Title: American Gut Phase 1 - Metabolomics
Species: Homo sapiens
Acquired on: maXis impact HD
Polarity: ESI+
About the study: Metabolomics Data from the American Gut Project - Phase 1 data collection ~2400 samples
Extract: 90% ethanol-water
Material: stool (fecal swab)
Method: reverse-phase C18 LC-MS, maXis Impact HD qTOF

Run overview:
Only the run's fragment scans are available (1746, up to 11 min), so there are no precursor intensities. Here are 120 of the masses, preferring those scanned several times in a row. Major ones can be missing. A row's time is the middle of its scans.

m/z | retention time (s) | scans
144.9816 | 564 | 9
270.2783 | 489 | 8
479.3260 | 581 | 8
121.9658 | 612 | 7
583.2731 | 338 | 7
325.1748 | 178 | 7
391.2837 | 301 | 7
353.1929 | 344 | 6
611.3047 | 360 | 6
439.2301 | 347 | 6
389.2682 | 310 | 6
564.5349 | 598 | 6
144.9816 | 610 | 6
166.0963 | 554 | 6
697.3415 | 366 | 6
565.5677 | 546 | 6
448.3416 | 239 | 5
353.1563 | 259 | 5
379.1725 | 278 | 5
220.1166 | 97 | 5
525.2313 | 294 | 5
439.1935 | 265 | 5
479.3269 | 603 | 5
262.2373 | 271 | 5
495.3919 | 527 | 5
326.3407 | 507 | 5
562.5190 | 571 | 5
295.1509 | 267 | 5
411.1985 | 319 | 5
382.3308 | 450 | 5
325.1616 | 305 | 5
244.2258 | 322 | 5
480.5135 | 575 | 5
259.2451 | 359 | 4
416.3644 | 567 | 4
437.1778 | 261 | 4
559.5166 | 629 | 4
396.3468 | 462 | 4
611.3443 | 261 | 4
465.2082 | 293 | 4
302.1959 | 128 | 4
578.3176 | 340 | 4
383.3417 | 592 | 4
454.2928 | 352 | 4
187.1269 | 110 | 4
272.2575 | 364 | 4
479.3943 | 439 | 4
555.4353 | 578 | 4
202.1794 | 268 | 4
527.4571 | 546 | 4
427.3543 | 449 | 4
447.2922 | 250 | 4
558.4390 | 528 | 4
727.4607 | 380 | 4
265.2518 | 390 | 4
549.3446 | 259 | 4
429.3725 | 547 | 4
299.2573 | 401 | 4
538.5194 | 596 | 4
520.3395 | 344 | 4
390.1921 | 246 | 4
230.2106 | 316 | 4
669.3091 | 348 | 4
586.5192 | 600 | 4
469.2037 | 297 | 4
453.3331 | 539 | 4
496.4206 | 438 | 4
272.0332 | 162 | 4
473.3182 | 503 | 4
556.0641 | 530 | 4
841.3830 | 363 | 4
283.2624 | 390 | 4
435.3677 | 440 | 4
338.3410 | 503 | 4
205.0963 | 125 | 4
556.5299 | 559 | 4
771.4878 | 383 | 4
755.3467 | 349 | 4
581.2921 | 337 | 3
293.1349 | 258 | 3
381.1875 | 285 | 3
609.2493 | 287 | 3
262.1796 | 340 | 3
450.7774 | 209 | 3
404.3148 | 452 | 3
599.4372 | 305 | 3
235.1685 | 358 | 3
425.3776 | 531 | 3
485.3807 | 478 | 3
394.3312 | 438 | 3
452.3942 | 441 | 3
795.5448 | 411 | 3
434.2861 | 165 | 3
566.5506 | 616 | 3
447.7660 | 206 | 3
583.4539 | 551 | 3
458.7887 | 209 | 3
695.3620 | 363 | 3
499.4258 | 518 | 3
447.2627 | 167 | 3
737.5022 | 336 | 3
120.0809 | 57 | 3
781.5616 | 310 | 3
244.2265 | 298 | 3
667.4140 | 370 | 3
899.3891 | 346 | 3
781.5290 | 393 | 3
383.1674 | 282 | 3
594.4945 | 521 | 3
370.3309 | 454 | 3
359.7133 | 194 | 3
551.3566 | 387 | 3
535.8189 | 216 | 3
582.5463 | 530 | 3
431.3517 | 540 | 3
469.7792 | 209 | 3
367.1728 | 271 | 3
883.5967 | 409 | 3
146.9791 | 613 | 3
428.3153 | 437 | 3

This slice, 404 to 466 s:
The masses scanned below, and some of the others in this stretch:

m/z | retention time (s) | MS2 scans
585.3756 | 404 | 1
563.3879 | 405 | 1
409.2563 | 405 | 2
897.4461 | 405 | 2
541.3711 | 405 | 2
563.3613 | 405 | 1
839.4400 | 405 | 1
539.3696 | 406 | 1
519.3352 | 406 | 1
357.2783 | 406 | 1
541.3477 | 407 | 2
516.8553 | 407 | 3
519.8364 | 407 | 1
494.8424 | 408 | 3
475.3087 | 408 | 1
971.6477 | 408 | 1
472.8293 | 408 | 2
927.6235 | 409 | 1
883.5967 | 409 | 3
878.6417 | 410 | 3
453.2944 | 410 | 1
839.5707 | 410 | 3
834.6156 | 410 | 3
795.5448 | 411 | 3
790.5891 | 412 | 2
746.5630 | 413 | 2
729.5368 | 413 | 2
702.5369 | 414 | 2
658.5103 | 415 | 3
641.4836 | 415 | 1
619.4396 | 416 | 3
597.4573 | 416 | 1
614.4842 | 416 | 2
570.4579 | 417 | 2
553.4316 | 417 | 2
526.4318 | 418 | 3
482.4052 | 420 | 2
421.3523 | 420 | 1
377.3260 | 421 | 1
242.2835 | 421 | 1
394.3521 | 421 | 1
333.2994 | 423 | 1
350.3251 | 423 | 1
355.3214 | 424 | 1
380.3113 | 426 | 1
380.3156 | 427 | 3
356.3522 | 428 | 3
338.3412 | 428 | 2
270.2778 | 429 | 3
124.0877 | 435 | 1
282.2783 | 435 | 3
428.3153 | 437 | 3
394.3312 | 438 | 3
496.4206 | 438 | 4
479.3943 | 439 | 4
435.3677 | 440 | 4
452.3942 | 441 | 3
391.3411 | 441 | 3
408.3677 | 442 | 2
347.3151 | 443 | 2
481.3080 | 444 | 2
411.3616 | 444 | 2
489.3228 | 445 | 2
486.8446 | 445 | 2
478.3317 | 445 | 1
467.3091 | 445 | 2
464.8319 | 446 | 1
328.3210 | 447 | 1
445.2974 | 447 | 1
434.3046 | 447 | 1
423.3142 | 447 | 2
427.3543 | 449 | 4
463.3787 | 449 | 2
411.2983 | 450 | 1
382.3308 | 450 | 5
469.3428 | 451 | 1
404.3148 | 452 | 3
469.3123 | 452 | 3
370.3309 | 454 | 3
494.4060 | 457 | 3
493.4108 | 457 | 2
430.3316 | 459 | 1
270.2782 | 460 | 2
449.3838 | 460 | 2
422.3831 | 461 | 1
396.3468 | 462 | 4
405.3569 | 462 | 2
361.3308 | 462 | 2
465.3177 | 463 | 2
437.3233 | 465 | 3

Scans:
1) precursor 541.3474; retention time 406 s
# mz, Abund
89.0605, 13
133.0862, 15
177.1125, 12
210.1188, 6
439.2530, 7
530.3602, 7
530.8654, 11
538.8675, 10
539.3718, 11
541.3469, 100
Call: Low-mass fragments fit 133.0862 C6H13O3+, 89.0605 C4H9O2+. Commonly read as 133.0862 (polyethylene glycol unit), 89.0605 (polyethylene glycol unit), though other structures fit.

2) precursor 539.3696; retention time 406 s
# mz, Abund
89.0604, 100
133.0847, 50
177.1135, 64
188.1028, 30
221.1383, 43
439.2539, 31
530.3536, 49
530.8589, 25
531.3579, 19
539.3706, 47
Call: Low-mass fragments fit 89.0604 C4H9O2+. Commonly read as 89.0604 (polyethylene glycol unit), though other structures fit.

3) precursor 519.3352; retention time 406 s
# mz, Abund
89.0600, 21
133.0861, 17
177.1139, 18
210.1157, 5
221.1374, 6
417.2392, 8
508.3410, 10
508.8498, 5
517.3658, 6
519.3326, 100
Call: Low-mass fragments fit 133.0861 C6H13O3+, 89.0600 C4H9O2+. Commonly read as 133.0861 (polyethylene glycol unit), 89.0600 (polyethylene glycol unit), though other structures fit.

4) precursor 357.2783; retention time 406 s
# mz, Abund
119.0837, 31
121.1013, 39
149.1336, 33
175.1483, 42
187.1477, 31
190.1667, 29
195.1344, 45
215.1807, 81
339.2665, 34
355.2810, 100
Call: Precursor loses H2O to 339.2665. Low-mass fragments fit 121.1013 C9H13+.

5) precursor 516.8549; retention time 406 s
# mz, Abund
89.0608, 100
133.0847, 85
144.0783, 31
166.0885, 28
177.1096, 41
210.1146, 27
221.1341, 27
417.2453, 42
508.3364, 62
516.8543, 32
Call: No confident match or formula.

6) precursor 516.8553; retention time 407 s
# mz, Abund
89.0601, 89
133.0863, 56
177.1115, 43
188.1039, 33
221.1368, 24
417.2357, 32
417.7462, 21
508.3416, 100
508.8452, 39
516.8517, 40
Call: Low-mass fragments fit 133.0863 C6H13O3+, 89.0601 C4H9O2+. Commonly read as 133.0863 (polyethylene glycol unit), 89.0601 (polyethylene glycol unit), though other structures fit.

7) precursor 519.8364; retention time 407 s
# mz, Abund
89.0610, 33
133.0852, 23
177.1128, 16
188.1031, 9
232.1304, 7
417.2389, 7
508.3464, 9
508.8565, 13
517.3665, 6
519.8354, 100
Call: No confident match or formula.

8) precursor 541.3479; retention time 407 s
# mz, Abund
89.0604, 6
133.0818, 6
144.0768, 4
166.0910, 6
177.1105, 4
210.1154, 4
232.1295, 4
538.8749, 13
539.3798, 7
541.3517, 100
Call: Low-mass fragments fit 89.0604 C4H9O2+. Commonly read as 89.0604 (polyethylene glycol unit), though other structures fit.

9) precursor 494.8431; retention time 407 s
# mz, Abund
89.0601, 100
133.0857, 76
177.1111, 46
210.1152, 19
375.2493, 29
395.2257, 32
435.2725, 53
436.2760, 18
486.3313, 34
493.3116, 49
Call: Low-mass fragments fit 89.0601 C4H9O2+. Commonly read as 89.0601 (polyethylene glycol unit), though other structures fit.

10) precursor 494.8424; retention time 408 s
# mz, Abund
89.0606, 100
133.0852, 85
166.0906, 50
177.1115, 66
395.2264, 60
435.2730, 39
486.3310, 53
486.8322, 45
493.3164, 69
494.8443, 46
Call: Unknown.

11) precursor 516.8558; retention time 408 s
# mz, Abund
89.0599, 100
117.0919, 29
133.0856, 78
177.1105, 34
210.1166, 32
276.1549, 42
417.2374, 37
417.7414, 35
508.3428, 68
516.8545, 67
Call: Low-mass fragments fit 89.0599 C4H9O2+. Commonly read as 89.0599 (polyethylene glycol unit), though other structures fit.

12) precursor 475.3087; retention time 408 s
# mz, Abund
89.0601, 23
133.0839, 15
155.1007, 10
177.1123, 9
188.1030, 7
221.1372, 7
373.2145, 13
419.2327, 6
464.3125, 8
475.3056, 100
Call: Low-mass fragments fit 89.0601 C4H9O2+. Commonly read as 89.0601 (polyethylene glycol unit), though other structures fit.

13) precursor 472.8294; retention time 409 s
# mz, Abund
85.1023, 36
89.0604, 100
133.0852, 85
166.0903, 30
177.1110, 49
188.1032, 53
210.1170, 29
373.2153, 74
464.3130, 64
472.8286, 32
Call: Low-mass fragments fit 89.0604 C4H9O2+. Commonly read as 89.0604 (polyethylene glycol unit), though other structures fit.

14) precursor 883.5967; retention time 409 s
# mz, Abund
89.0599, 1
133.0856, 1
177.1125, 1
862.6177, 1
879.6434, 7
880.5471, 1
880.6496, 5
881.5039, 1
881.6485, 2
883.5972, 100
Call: Best ion formula, uncertain: C43H88NaO16+. Another ion of the same compound would help confirm this.

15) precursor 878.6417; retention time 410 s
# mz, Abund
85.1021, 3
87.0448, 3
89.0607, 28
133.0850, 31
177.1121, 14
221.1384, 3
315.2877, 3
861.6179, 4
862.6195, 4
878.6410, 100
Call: Best ion formula, uncertain: C43H92NO16+. Confidence 0.71.
Ranked candidates for C43H88O16 [M+NH4]+:
CCCCCCCCCCCCCOCCOCCOCCOCCOCCOCCOCCOCCOCCOCCOCCOCCOCCOCCOCCO: 0.36
CC(C)CCCCCCCCCCOCCOCCOCCOCCOCCOCCOCCOCCOCCOCCOCCOCCOCCOCCOCCO: 0.07
none of these: 0.57
Fragment ions:
m/z 878.6410 C43H92NO16+ precursor
m/z 861.6179 C43H89O16+ (NH3 lost)
m/z 315.2877 C19H39O3+
m/z 221.1384 C10H21O5+
m/z 177.1121 C8H17O4+
m/z 133.0850 C6H13O3+
m/z 87.0448 C4H7O2+

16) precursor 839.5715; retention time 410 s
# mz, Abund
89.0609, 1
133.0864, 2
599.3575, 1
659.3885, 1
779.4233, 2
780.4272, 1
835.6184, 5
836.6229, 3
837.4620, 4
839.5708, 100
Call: Best ion formula, uncertain: C41H84NaO15+. Another ion of the same compound would help confirm this.

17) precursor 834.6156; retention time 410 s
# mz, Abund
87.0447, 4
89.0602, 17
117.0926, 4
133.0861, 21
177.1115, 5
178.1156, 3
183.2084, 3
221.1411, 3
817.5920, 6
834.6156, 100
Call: C41H88NO15+; most likely C41H84O15 as [M+NH4]+. No structure assigned. A better scan would help confirm this. Confidence 0.70.
Ranked candidates for C41H84O15 [M+NH4]+:
CCCCCCCCCCCCCOCCOCCOCCOCCOCCOCCOCCOCCOCCOCCOCCOCCOCCOCCO: 0.30
none of these: 0.70
Fragment ions:
m/z 834.6156 C41H88NO15+ precursor
m/z 221.1411 C13H19NO2+•
m/z 177.1115 C8H17O4+
m/z 133.0861 C6H13O3+
m/z 89.0602 C4H9O2+
m/z 87.0447 C4H7O2+

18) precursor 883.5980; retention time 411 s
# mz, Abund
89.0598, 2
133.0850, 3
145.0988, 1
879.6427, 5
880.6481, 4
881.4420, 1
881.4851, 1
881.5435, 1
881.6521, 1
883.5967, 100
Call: Best ion formula, uncertain: C43H88NaO16+. Another ion of the same compound would help confirm this.

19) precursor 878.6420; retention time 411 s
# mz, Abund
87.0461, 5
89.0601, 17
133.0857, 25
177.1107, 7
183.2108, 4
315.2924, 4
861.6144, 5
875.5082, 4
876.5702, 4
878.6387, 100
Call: Best ion formula, uncertain: C43H92NO16+. Confidence 0.60.
Ranked candidates for C43H88O16 [M+NH4]+:
CCCCCCCCCCCCCOCCOCCOCCOCCOCCOCCOCCOCCOCCOCCOCCOCCOCCOCCOCCO: 0.39
none of these: 0.61
Fragment ions:
m/z 878.6387 C43H92NO16+ precursor
m/z 861.6144 C43H89O16+ (NH3 lost)
m/z 315.2924 C22H37N+•
m/z 183.2108 C13H27+
m/z 177.1107 C8H17O4+
m/z 133.0857 C6H13O3+
m/z 89.0601 C4H9O2+

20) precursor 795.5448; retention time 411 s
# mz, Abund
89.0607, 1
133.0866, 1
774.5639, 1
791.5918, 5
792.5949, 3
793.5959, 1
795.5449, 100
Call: Best ion formula, uncertain: C39H80NaO14+. Another ion of the same compound would help confirm this.

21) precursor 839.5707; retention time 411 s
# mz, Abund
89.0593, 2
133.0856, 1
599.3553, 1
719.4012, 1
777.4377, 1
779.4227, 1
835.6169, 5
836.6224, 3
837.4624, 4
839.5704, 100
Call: Appears at about the same time as scan 17, and together they fit one molecule, C41H84O15, as [M+NH4]+ there and [M+Na]+ here. That would make the ion C41H84NaO15+.

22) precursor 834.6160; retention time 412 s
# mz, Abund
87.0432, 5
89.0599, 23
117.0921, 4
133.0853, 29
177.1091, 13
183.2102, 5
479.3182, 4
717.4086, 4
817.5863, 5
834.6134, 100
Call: C41H88NO15+; most likely C41H84O15 as [M+NH4]+. No structure assigned. A better scan would help confirm this. Confidence 0.70.
Ranked candidates for C41H84O15 [M+NH4]+:
CCCCCCCCCCCCCOCCOCCOCCOCCOCCOCCOCCOCCOCCOCCOCCOCCOCCOCCO: 0.30
none of these: 0.70
Fragment ions:
m/z 834.6134 C41H88NO15+ precursor
m/z 817.5863 C41H85O15+ (NH3 lost)
m/z 183.2102 C13H27+
m/z 133.0853 C6H13O3+
m/z 89.0599 C4H9O2+
m/z 87.0432 C4H7O2+

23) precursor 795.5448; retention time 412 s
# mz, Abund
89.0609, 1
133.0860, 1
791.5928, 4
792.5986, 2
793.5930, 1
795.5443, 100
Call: Composition C39H80NaO14+; not identified further. Another ion of the same compound would help confirm this.

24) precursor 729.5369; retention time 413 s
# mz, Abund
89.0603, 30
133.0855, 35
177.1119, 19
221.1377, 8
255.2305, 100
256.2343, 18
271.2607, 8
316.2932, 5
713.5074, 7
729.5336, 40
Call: C37H77O13+; most likely C37H76O13 as [M+H]+. No structure assigned. Confidence 0.72. Likely class: Organooxygen compounds.
Fragment ions:
m/z 729.5336 C37H77O13+ precursor
m/z 271.2607 C17H35O2+
m/z 255.2305 C16H31O2+
m/z 221.1377 C10H21O5+
m/z 177.1119 C8H17O4+
m/z 133.0855 C6H13O3+
m/z 89.0603 C4H9O2+

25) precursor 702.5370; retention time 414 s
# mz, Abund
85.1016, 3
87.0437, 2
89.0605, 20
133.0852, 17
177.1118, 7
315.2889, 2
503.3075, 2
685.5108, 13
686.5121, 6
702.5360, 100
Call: [M+NH4]+ of C35H72O12; a weak lead is CCCCCCCCCCCCCOCCOCCOCCOCCOCCOCCOCCOCCOCCOCCOCCO or something close to it. Confidence 0.52. Likely class: Organooxygen compounds.
Ranked candidates for C35H72O12 [M+NH4]+:
CCCCCCCCCCCCCOCCOCCOCCOCCOCCOCCOCCOCCOCCOCCOCCO: 0.41
CC(C)CCCCCCCCCCOCCOCCOCCOCCOCCOCCOCCOCCOCCOCCOCCO: 0.07
none of these: 0.52
Fragment ions:
m/z 702.5360 C35H76NO12+ precursor
m/z 685.5108 C35H73O12+ (NH3 lost)
m/z 503.3075 C22H47O12+
m/z 315.2889 C19H39O3+
m/z 177.1118 C8H17O4+
m/z 133.0852 C6H13O3+
m/z 89.0605 C4H9O2+
m/z 87.0437 C4H7O2+
m/z 85.1016 C6H13+

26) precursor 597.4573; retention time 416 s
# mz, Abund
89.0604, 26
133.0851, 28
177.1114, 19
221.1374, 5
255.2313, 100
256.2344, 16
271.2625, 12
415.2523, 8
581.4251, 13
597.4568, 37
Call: C31H65O10+; most likely C31H64O10 as [M+H]+. No structure assigned. Confidence 0.91. Likely class: Organooxygen compounds.
Ranked candidates for C31H64O10 [M+H]+:
CCCCCCCCCCCCCOCCOCCOCCOCCOCCOCCOCCOCCOCCO: 0.32
CC(C)CCCCCCCCCCOCCOCCOCCOCCOCCOCCOCCOCCOCCO: 0.05
CCCCCCCCCCC(C)COCCOCCOCCOCCOCCOCCOCCOCCOCCO: 0.04
none of these: 0.59
Fragment ions:
m/z 597.4568 C31H65O10+ precursor
m/z 581.4251 C30H61O10+ (CH4 lost)
m/z 415.2523 C18H39O10+
m/z 271.2625 C17H35O2+
m/z 255.2313 C16H31O2+
m/z 221.1374 C10H21O5+
m/z 177.1114 C8H17O4+
m/z 133.0851 C6H13O3+
m/z 89.0604 C4H9O2+

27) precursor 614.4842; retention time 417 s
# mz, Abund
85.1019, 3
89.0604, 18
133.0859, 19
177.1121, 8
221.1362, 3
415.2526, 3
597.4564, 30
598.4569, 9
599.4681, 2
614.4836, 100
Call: Appears at about the same time as scan 26, and together they fit one molecule, C31H64O10, as [M+H]+ there and [M+NH4]+ here. [M+NH4]+ of C31H64O10; a weak lead is CCCCCCCCCCCCCOCCOCCOCCOCCOCCOCCOCCOCCOCCO or something close to it. Confidence 0.51. Likely class: Organooxygen compounds.
Ranked candidates for C31H64O10 [M+NH4]+:
CCCCCCCCCCCCCOCCOCCOCCOCCOCCOCCOCCOCCOCCO: 0.37
CC(C)CCCCCCCCCCOCCOCCOCCOCCOCCOCCOCCOCCOCCO: 0.06
CCCCCCCCCCC(C)COCCOCCOCCOCCOCCOCCOCCOCCOCCO: 0.04
none of these: 0.53
Fragment ions:
m/z 614.4836 C31H68NO10+ precursor
m/z 597.4564 C31H65O10+ (NH3 lost)
m/z 415.2526 C18H39O10+
m/z 177.1121 C8H17O4+
m/z 133.0859 C6H13O3+
m/z 89.0604 C4H9O2+
m/z 85.1019 C6H13+

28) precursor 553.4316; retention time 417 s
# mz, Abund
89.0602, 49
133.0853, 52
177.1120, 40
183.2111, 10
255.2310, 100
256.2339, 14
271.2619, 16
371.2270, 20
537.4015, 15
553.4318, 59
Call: C29H61O9+; most likely C29H60O9 as [M+H]+. No structure assigned. Confidence 0.94. Likely class: Organooxygen compounds.
Ranked candidates for C29H60O9 [M+H]+:
CCCCCCCCCCCCCOCCOCCOCCOCCOCCOCCOCCOCCO: 0.23
none of these: 0.77
Fragment ions:
m/z 553.4318 C29H61O9+ precursor
m/z 537.4015 C28H57O9+ (CH4 lost)
m/z 371.2270 C16H35O9+
m/z 271.2619 C17H35O2+
m/z 255.2310 C16H31O2+
m/z 183.2111 C13H27+
m/z 177.1120 C8H17O4+
m/z 133.0853 C6H13O3+
m/z 89.0602 C4H9O2+

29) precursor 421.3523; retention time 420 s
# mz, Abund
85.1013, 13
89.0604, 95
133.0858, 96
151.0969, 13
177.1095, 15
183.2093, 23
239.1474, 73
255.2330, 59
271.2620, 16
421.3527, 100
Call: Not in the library, but it fragments like Laureth-5 (CCCCCCCCCCCCOCCOCCOCCOCCOCCO) offset by +14.0157 = +CH2. 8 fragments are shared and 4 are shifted. Formula C23H48O6, [M+H]+. The formula is firmer than the structure.
Fragment ions:
m/z 421.3527 C23H49O6+ precursor
m/z 239.1474 C10H23O6+
m/z 183.2093 C13H27+
m/z 151.0969 C6H15O4+
m/z 85.1013 C6H13+

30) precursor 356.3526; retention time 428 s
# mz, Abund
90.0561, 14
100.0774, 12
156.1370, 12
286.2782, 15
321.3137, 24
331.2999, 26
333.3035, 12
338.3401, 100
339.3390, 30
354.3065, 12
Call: Composition C22H46NO2+; not identified further. Confidence 0.98.
Fragment ions:
m/z 338.3401 C22H44NO+ (H2O lost)
m/z 321.3137 C22H41O+ (H2O + NH3 lost)
m/z 156.1370 C9H18NO+

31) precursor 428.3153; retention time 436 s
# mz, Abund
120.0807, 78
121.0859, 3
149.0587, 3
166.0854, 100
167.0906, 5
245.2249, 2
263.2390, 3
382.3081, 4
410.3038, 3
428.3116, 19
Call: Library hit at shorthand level: FA 18:2 amide of phenylalanine | C27H41NO3 | [M+H]+. The chain is known only by its carbons and double bonds. Belongs to N-acyl amide.
Fragment ions:
m/z 428.3116 C27H42NO3+ precursor
m/z 410.3038 C27H40NO2+ (H2O lost)
m/z 382.3081 C26H40NO+ (CH2O2 lost)
m/z 245.2249 C18H29+
m/z 166.0854 C9H12NO2+
m/z 149.0587 C9H9O2+
m/z 120.0807 C8H10N+

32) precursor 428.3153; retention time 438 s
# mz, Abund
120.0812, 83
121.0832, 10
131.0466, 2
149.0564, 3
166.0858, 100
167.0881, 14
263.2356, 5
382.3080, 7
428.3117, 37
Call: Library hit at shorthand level: FA 18:2 amide of phenylalanine | C27H41NO3 | [M+H]+. The chain is known only by its carbons and double bonds. Belongs to N-acyl amide.
Fragment ions:
m/z 428.3117 C27H42NO3+ precursor
m/z 382.3080 C26H40NO+ (CH2O2 lost)
m/z 263.2356 C18H31O+
m/z 166.0858 C9H12NO2+
m/z 120.0812 C8H10N+

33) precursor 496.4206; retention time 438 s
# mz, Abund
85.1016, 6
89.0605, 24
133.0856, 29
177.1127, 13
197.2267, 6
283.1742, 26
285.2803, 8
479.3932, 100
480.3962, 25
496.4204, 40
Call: [M+NH4]+ of C26H54O7; a weak lead is 3,6,9,12,15,18-Hexaoxadotriacontan-1-ol, CCCCCCCCCCCCCCOCCOCCOCCOCCOCCOCCO or something close to it. Confidence 0.67. Likely class: Organooxygen compounds.
Fragment ions:
m/z 496.4204 C26H58NO7+ precursor
m/z 479.3932 C26H55O7+ (NH3 lost)
m/z 283.1742 C12H27O7+
m/z 197.2267 C14H29+
m/z 85.1016 C6H13+

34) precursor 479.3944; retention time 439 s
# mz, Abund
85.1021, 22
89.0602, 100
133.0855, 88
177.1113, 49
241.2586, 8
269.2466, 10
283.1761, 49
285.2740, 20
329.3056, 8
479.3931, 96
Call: Elutes with scan 33, and the two masses fit one molecule, C26H54O7, as [M+NH4]+ there and [M+H]+ here. That would make the ion C26H55O7+.
Ranked candidates for C26H54O7 [M+H]+:
3,6,9,12,15,18-Hexaoxadotriacontan-1-ol, CCCCCCCCCCCCCCOCCOCCOCCOCCOCCOCCO: 0.47
none of these: 0.53
Fragment ions:
m/z 479.3931 C26H55O7+ precursor
m/z 329.3056 C20H41O3+
m/z 283.1761 C12H27O7+

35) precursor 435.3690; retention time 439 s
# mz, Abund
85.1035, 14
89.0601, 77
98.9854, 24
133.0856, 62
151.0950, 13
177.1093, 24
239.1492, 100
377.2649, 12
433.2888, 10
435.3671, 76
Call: C24H51O6+; most likely C24H50O6 as [M+H]+. No structure assigned. Confidence 0.95. Likely class: Organooxygen compounds.
Ranked candidates for C24H50O6 [M+H]+:
CCCCCCCCCCCCCCOCCOCCOCCOCCOCCO: 0.47
none of these: 0.53
Fragment ions:
m/z 435.3671 C24H51O6+ precursor
m/z 239.1492 C10H23O6+
m/z 151.0950 C6H15O4+

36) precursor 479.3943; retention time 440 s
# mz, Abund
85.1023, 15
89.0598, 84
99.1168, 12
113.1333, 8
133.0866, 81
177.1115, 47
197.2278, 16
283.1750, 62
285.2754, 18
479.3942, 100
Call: Elutes with scan 33, and the two masses fit one molecule, C26H54O7, as [M+NH4]+ there and [M+H]+ here. That would make the ion C26H55O7+.
Ranked candidates for C26H54O7 [M+H]+:
3,6,9,12,15,18-Hexaoxadotriacontan-1-ol, CCCCCCCCCCCCCCOCCOCCOCCOCCOCCOCCO: 0.47
none of these: 0.53
Fragment ions:
m/z 479.3942 C26H55O7+ precursor
m/z 283.1750 C12H27O7+
m/z 99.1168 C7H15+

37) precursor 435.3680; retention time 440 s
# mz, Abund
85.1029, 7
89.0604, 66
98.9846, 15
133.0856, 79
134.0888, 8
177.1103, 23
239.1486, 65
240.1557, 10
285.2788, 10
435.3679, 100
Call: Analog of Laureth-5 (CCCCCCCCCCCCOCCOCCOCCOCCOCCO); mass difference +28.0313, +C2H4. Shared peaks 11, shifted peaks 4. Formula C24H50O6, [M+H]+. Suggests C2H4 more (chain two carbons longer, or two methyls). The scaffold is a hypothesis.
Fragment ions:
m/z 435.3679 C24H51O6+ precursor
m/z 239.1486 C10H23O6+

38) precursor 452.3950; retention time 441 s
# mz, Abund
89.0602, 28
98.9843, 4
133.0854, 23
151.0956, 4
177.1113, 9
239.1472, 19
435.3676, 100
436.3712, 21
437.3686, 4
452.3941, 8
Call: Comes out with scan 35, and together they fit one molecule, C24H50O6, as [M+H]+ there and [M+NH4]+ here. [M+NH4]+ of C24H50O6; a weak lead is CCCCCCCCCCCCCCOCCOCCOCCOCCOCCO or something close to it. Confidence 0.65. Likely class: Organooxygen compounds.
Fragment ions:
m/z 452.3941 C24H54NO6+ precursor
m/z 435.3676 C24H51O6+ (NH3 lost)
m/z 239.1472 C10H23O6+
m/z 151.0956 C6H15O4+

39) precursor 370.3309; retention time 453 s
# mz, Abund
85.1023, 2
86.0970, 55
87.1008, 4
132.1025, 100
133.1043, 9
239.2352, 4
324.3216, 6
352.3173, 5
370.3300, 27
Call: C22H44NO3+; most likely C22H43NO3 as [M+H]+. No structure assigned. Confidence 0.97. Likely class: Carboxylic acids and derivatives.
Fragment ions:
m/z 370.3300 C22H44NO3+ precursor
m/z 132.1025 C6H14NO2+
m/z 86.0970 C5H12N+

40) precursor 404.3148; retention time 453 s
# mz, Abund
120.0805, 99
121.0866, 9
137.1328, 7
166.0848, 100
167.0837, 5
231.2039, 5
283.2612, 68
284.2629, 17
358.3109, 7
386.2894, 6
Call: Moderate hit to Phe-C16:0, CCCCCCCCCCCCCCCC(=O)NC(Cc1ccccc1)C(=O)O; C25H41NO3 as [M+H]+. The formula is firmer than the structure. The spectrum does not place double bonds or branches.
Fragment ions:
m/z 358.3109 C24H40NO+ (CH2O2 lost)
m/z 283.2612 C18H35O2+
m/z 166.0848 C9H12NO2+
m/z 120.0805 C8H10N+

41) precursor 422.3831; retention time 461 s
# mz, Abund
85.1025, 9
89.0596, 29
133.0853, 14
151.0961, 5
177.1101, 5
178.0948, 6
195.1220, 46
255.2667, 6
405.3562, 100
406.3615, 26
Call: C23H52NO5+; most likely C23H48O5 as [M+NH4]+. No structure assigned. Confidence 0.91. Likely class: Organooxygen compounds.
Ranked candidates for C23H48O5 [M+NH4]+:
2-[2-[2-(2-pentadecoxyethoxy)ethoxy]ethoxy]ethanol, CCCCCCCCCCCCCCCOCCOCCOCCOCCO: 0.54
none of these: 0.46
Fragment ions:
m/z 405.3562 C23H49O5+ (NH3 lost)
m/z 195.1220 C8H19O5+
m/z 151.0961 C6H15O4+

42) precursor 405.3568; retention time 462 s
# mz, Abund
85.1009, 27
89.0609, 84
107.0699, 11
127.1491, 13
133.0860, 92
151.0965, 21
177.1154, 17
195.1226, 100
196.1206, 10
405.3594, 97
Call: Appears at about the same time as scan 41, and together they fit one molecule, C23H48O5, as [M+NH4]+ there and [M+H]+ here. [M+H]+ of C23H48O5; a weak lead is 2-[2-[2-(2-pentadecoxyethoxy)ethoxy]ethoxy]ethanol, CCCCCCCCCCCCCCCOCCOCCOCCOCCO or something close to it. Confidence 0.66. Likely class: Organooxygen compounds.
Fragment ions:
m/z 405.3594 C23H49O5+ precursor
m/z 195.1226 C8H19O5+
m/z 151.0965 C6H15O4+
m/z 107.0699 C4H11O3+
m/z 85.1009 C6H13+

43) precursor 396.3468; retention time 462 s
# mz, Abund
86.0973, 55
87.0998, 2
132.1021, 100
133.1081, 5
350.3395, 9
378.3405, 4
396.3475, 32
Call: [M+H]+ of FA 18:1 amide of leucine, C24H45NO3; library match, given at the level the spectrum supports. Class: N-acyl amide.
Fragment ions:
m/z 396.3475 C24H46NO3+ precursor
m/z 350.3395 C23H44NO+ (CH2O2 lost)
m/z 132.1021 C6H14NO2+

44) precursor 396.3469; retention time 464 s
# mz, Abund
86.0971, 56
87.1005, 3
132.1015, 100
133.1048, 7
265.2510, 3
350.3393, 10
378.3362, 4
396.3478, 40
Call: C24H45NO3, seen as [M+H]+: FA 18:1 amide of leucine. Compound class: N-acyl amide.
Fragment ions:
m/z 396.3478 C24H46NO3+ precursor
m/z 350.3393 C23H44NO+ (CH2O2 lost)
m/z 265.2510 C18H33O+
m/z 132.1015 C6H14NO2+
m/z 86.0971 C5H12N+

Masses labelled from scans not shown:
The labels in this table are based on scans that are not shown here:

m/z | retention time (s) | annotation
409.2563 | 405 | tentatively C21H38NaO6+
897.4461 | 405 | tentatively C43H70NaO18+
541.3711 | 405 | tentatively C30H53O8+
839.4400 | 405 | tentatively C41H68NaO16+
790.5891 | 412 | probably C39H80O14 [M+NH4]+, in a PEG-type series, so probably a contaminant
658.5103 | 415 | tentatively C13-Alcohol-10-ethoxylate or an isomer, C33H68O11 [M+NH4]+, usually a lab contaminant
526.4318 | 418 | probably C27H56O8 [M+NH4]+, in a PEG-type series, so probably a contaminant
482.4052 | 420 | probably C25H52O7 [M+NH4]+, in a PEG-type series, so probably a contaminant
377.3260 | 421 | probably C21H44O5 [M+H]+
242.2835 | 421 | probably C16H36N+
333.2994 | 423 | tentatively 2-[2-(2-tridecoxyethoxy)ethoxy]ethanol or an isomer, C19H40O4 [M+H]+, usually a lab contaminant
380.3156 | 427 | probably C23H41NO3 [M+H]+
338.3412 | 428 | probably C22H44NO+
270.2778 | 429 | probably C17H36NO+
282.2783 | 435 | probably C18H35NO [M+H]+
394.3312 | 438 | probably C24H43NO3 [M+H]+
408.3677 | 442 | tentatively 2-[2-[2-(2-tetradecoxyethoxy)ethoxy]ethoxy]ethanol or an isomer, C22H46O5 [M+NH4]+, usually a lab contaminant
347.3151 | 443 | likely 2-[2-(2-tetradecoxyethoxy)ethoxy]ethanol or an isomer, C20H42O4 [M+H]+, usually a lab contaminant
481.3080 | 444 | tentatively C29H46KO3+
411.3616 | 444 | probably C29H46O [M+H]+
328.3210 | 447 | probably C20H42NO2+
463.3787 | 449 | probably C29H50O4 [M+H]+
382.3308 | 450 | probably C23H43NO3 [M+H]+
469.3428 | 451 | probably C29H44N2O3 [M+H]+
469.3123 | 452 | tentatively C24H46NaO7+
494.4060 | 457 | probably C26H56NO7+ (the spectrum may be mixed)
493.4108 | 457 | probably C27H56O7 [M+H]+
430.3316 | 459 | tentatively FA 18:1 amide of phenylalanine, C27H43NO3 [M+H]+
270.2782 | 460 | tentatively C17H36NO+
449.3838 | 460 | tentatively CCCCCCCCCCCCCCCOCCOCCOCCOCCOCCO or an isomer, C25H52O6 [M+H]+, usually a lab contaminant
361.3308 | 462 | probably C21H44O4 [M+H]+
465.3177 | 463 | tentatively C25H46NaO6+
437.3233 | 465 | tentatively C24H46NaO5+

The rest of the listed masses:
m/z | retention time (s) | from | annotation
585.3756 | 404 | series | likely a PEG-type polymer or detergent, in a series with steps of C2H4O
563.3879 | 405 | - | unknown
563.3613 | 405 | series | likely a PEG-type polymer or detergent, in a series with steps of C2H4O
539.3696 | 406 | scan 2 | unknown
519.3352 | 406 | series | likely a PEG-type polymer or detergent, in a series with steps of C2H4O
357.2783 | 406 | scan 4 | unknown
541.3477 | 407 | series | likely a PEG-type polymer or detergent, in a series with steps of C2H4O
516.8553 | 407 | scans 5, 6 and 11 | unknown
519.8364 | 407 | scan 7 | unknown
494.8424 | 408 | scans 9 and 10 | unknown
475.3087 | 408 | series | likely a PEG-type polymer or detergent, in a series with steps of C2H4O
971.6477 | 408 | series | likely a PEG-type polymer or detergent, in a series with steps of C2H4O
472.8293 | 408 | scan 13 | unknown
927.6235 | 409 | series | likely a PEG-type polymer or detergent, in a series with steps of C2H4O
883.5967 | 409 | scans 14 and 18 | tentatively C43H88NaO16+, in a PEG-type series, so probably a contaminant
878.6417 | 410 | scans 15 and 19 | tentatively C43H92NO16+, in a PEG-type series, so probably a contaminant
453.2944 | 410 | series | likely a PEG-type polymer or detergent, in a series with steps of C2H4O
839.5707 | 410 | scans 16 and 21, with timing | probably [M+Na]+ of the molecule that gives 834.6156 (C41H84O15), in a PEG-type series, so probably a contaminant
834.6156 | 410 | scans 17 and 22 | probably C41H84O15 [M+NH4]+, in a PEG-type series, so probably a contaminant
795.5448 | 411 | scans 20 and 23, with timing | probably [M+Na]+ of the molecule that gives 790.5891 (C39H80O14), in a PEG-type series, so probably a contaminant
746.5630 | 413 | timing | probably [M+NH4]+ of the molecule that gives 729.5368 (C37H76O13), in a PEG-type series, so probably a contaminant
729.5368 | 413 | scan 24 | probably C37H76O13 [M+H]+, in a PEG-type series, so probably a contaminant
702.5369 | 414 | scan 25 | tentatively CCCCCCCCCCCCCOCCOCCOCCOCCOCCOCCOCCOCCOCCOCCOCCO or an isomer, C35H72O12 [M+NH4]+, usually a lab contaminant
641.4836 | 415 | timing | probably [M+H]+ of the molecule that gives 658.5103 (tentatively C13-Alcohol-10-ethoxylate or an isomer), usually a lab contaminant
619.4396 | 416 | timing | probably [M+Na]+ of the molecule that gives 614.4842 (tentatively CCCCCCCCCCCCCOCCOCCOCCOCCOCCOCCOCCOCCOCCO or an isomer), usually a lab contaminant
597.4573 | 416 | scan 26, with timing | probably [M+H]+ of the molecule that gives 614.4842 (tentatively CCCCCCCCCCCCCOCCOCCOCCOCCOCCOCCOCCOCCOCCO or an isomer), usually a lab contaminant
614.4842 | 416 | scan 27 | tentatively CCCCCCCCCCCCCOCCOCCOCCOCCOCCOCCOCCOCCOCCO or an isomer, C31H64O10 [M+NH4]+, usually a lab contaminant
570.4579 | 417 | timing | probably [M+NH4]+ of the molecule that gives 553.4316 (C29H60O9), in a PEG-type series, so probably a contaminant
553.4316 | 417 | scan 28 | probably C29H60O9 [M+H]+, in a PEG-type series, so probably a contaminant
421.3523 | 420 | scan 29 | probably C23H48O6 [M+H]+
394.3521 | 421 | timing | probably [M+NH4]+ of the molecule that gives 377.3260 (C21H44O5)
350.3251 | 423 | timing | probably [M+NH4]+ of the molecule that gives 333.2994 (tentatively 2-[2-(2-tridecoxyethoxy)ethoxy]ethanol or an isomer), usually a lab contaminant
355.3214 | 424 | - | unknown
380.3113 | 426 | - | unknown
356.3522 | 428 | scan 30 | C22H46NO2+
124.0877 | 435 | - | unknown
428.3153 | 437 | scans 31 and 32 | putatively FA 18:2 amide of phenylalanine, C27H41NO3 [M+H]+
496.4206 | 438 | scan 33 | tentatively 3,6,9,12,15,18-Hexaoxadotriacontan-1-ol or an isomer, C26H54O7 [M+NH4]+, usually a lab contaminant
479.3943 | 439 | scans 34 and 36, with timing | probably [M+H]+ of the molecule that gives 496.4206 (tentatively 3,6,9,12,15,18-Hexaoxadotriacontan-1-ol or an isomer), usually a lab contaminant
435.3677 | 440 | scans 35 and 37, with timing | probably [M+H]+ of the molecule that gives 452.3942 (tentatively CCCCCCCCCCCCCCOCCOCCOCCOCCOCCO or an isomer), usually a lab contaminant
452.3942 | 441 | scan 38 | tentatively CCCCCCCCCCCCCCOCCOCCOCCOCCOCCO or an isomer, C24H50O6 [M+NH4]+, usually a lab contaminant
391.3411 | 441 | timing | probably [M+H]+ of the molecule that gives 408.3677 (C22H46O5), usually a lab contaminant
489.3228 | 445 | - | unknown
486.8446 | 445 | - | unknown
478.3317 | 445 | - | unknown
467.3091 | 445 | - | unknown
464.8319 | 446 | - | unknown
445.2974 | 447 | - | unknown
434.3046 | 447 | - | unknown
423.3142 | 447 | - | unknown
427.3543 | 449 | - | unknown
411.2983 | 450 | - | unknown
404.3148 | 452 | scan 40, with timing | tentatively Phe-C16:0 or an isomer, C25H41NO3 [M+H]+, though it may just be [M+Na]+ of the molecule that gives 382.3308 (C23H43NO3)
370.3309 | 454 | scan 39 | probably C22H43NO3 [M+H]+
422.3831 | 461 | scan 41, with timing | probably [M+NH4]+ of the molecule that gives 405.3569 (C23H48O5), usually a lab contaminant
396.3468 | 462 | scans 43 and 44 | putatively FA 18:1 amide of leucine, C24H45NO3 [M+H]+
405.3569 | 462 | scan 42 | tentatively 2-[2-[2-(2-pentadecoxyethoxy)ethoxy]ethoxy]ethanol or an isomer, C23H48O5 [M+H]+, usually a lab contaminant

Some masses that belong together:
- At 410 s, 2 masses probably come from one molecule, C41H84O15, in a PEG-type series, so probably a contaminant: 834.6156 [M+NH4]+ and 839.5707 [M+Na]+.
- At 412 s, 2 masses probably come from one molecule, C39H80O14, in a PEG-type series, so probably a contaminant: 790.5891 [M+NH4]+ and 795.5448 [M+Na]+.
- At 413 s, 2 masses probably come from one molecule, C37H76O13, in a PEG-type series, so probably a contaminant: 729.5368 [M+H]+ and 746.5630 [M+NH4]+.
- At 415 s, 2 masses probably come from one molecule, tentatively C13-Alcohol-10-ethoxylate or an isomer (C33H68O11), usually a lab contaminant: 658.5103 [M+NH4]+ and 641.4836 [M+H]+.
- At 416 s, 3 masses probably come from one molecule, tentatively CCCCCCCCCCCCCOCCOCCOCCOCCOCCOCCOCCOCCOCCO or an isomer (C31H64O10), usually a lab contaminant: 614.4842 [M+NH4]+, 597.4573 [M+H]+ and 619.4396 [M+Na]+.
- At 417 s, 2 masses probably come from one molecule, C29H60O9, in a PEG-type series, so probably a contaminant: 553.4316 [M+H]+ and 570.4579 [M+NH4]+.
- At 421 s, 2 masses probably come from one molecule, C21H44O5: 377.3260 [M+H]+ and 394.3521 [M+NH4]+.
- At 423 s, 2 masses probably come from one molecule, tentatively 2-[2-(2-tridecoxyethoxy)ethoxy]ethanol or an isomer (C19H40O4), usually a lab contaminant: 333.2994 [M+H]+ and 350.3251 [M+NH4]+.
- At 438 s, 2 masses probably come from one molecule, tentatively 3,6,9,12,15,18-Hexaoxadotriacontan-1-ol or an isomer (C26H54O7), usually a lab contaminant: 496.4206 [M+NH4]+ and 479.3943 [M+H]+.
- At 441 s, 2 masses probably come from one molecule, tentatively CCCCCCCCCCCCCCOCCOCCOCCOCCOCCO or an isomer (C24H50O6), usually a lab contaminant: 452.3942 [M+NH4]+ and 435.3677 [M+H]+.
- At 442 s, 2 masses probably come from one molecule, tentatively 2-[2-[2-(2-tetradecoxyethoxy)ethoxy]ethoxy]ethanol or an isomer (C22H46O5), usually a lab contaminant: 408.3677 [M+NH4]+ and 391.3411 [M+H]+.
- At 462 s, 2 masses probably come from one molecule, tentatively 2-[2-[2-(2-pentadecoxyethoxy)ethoxy]ethoxy]ethanol or an isomer (C23H48O5), usually a lab contaminant: 405.3569 [M+H]+ and 422.3831 [M+NH4]+.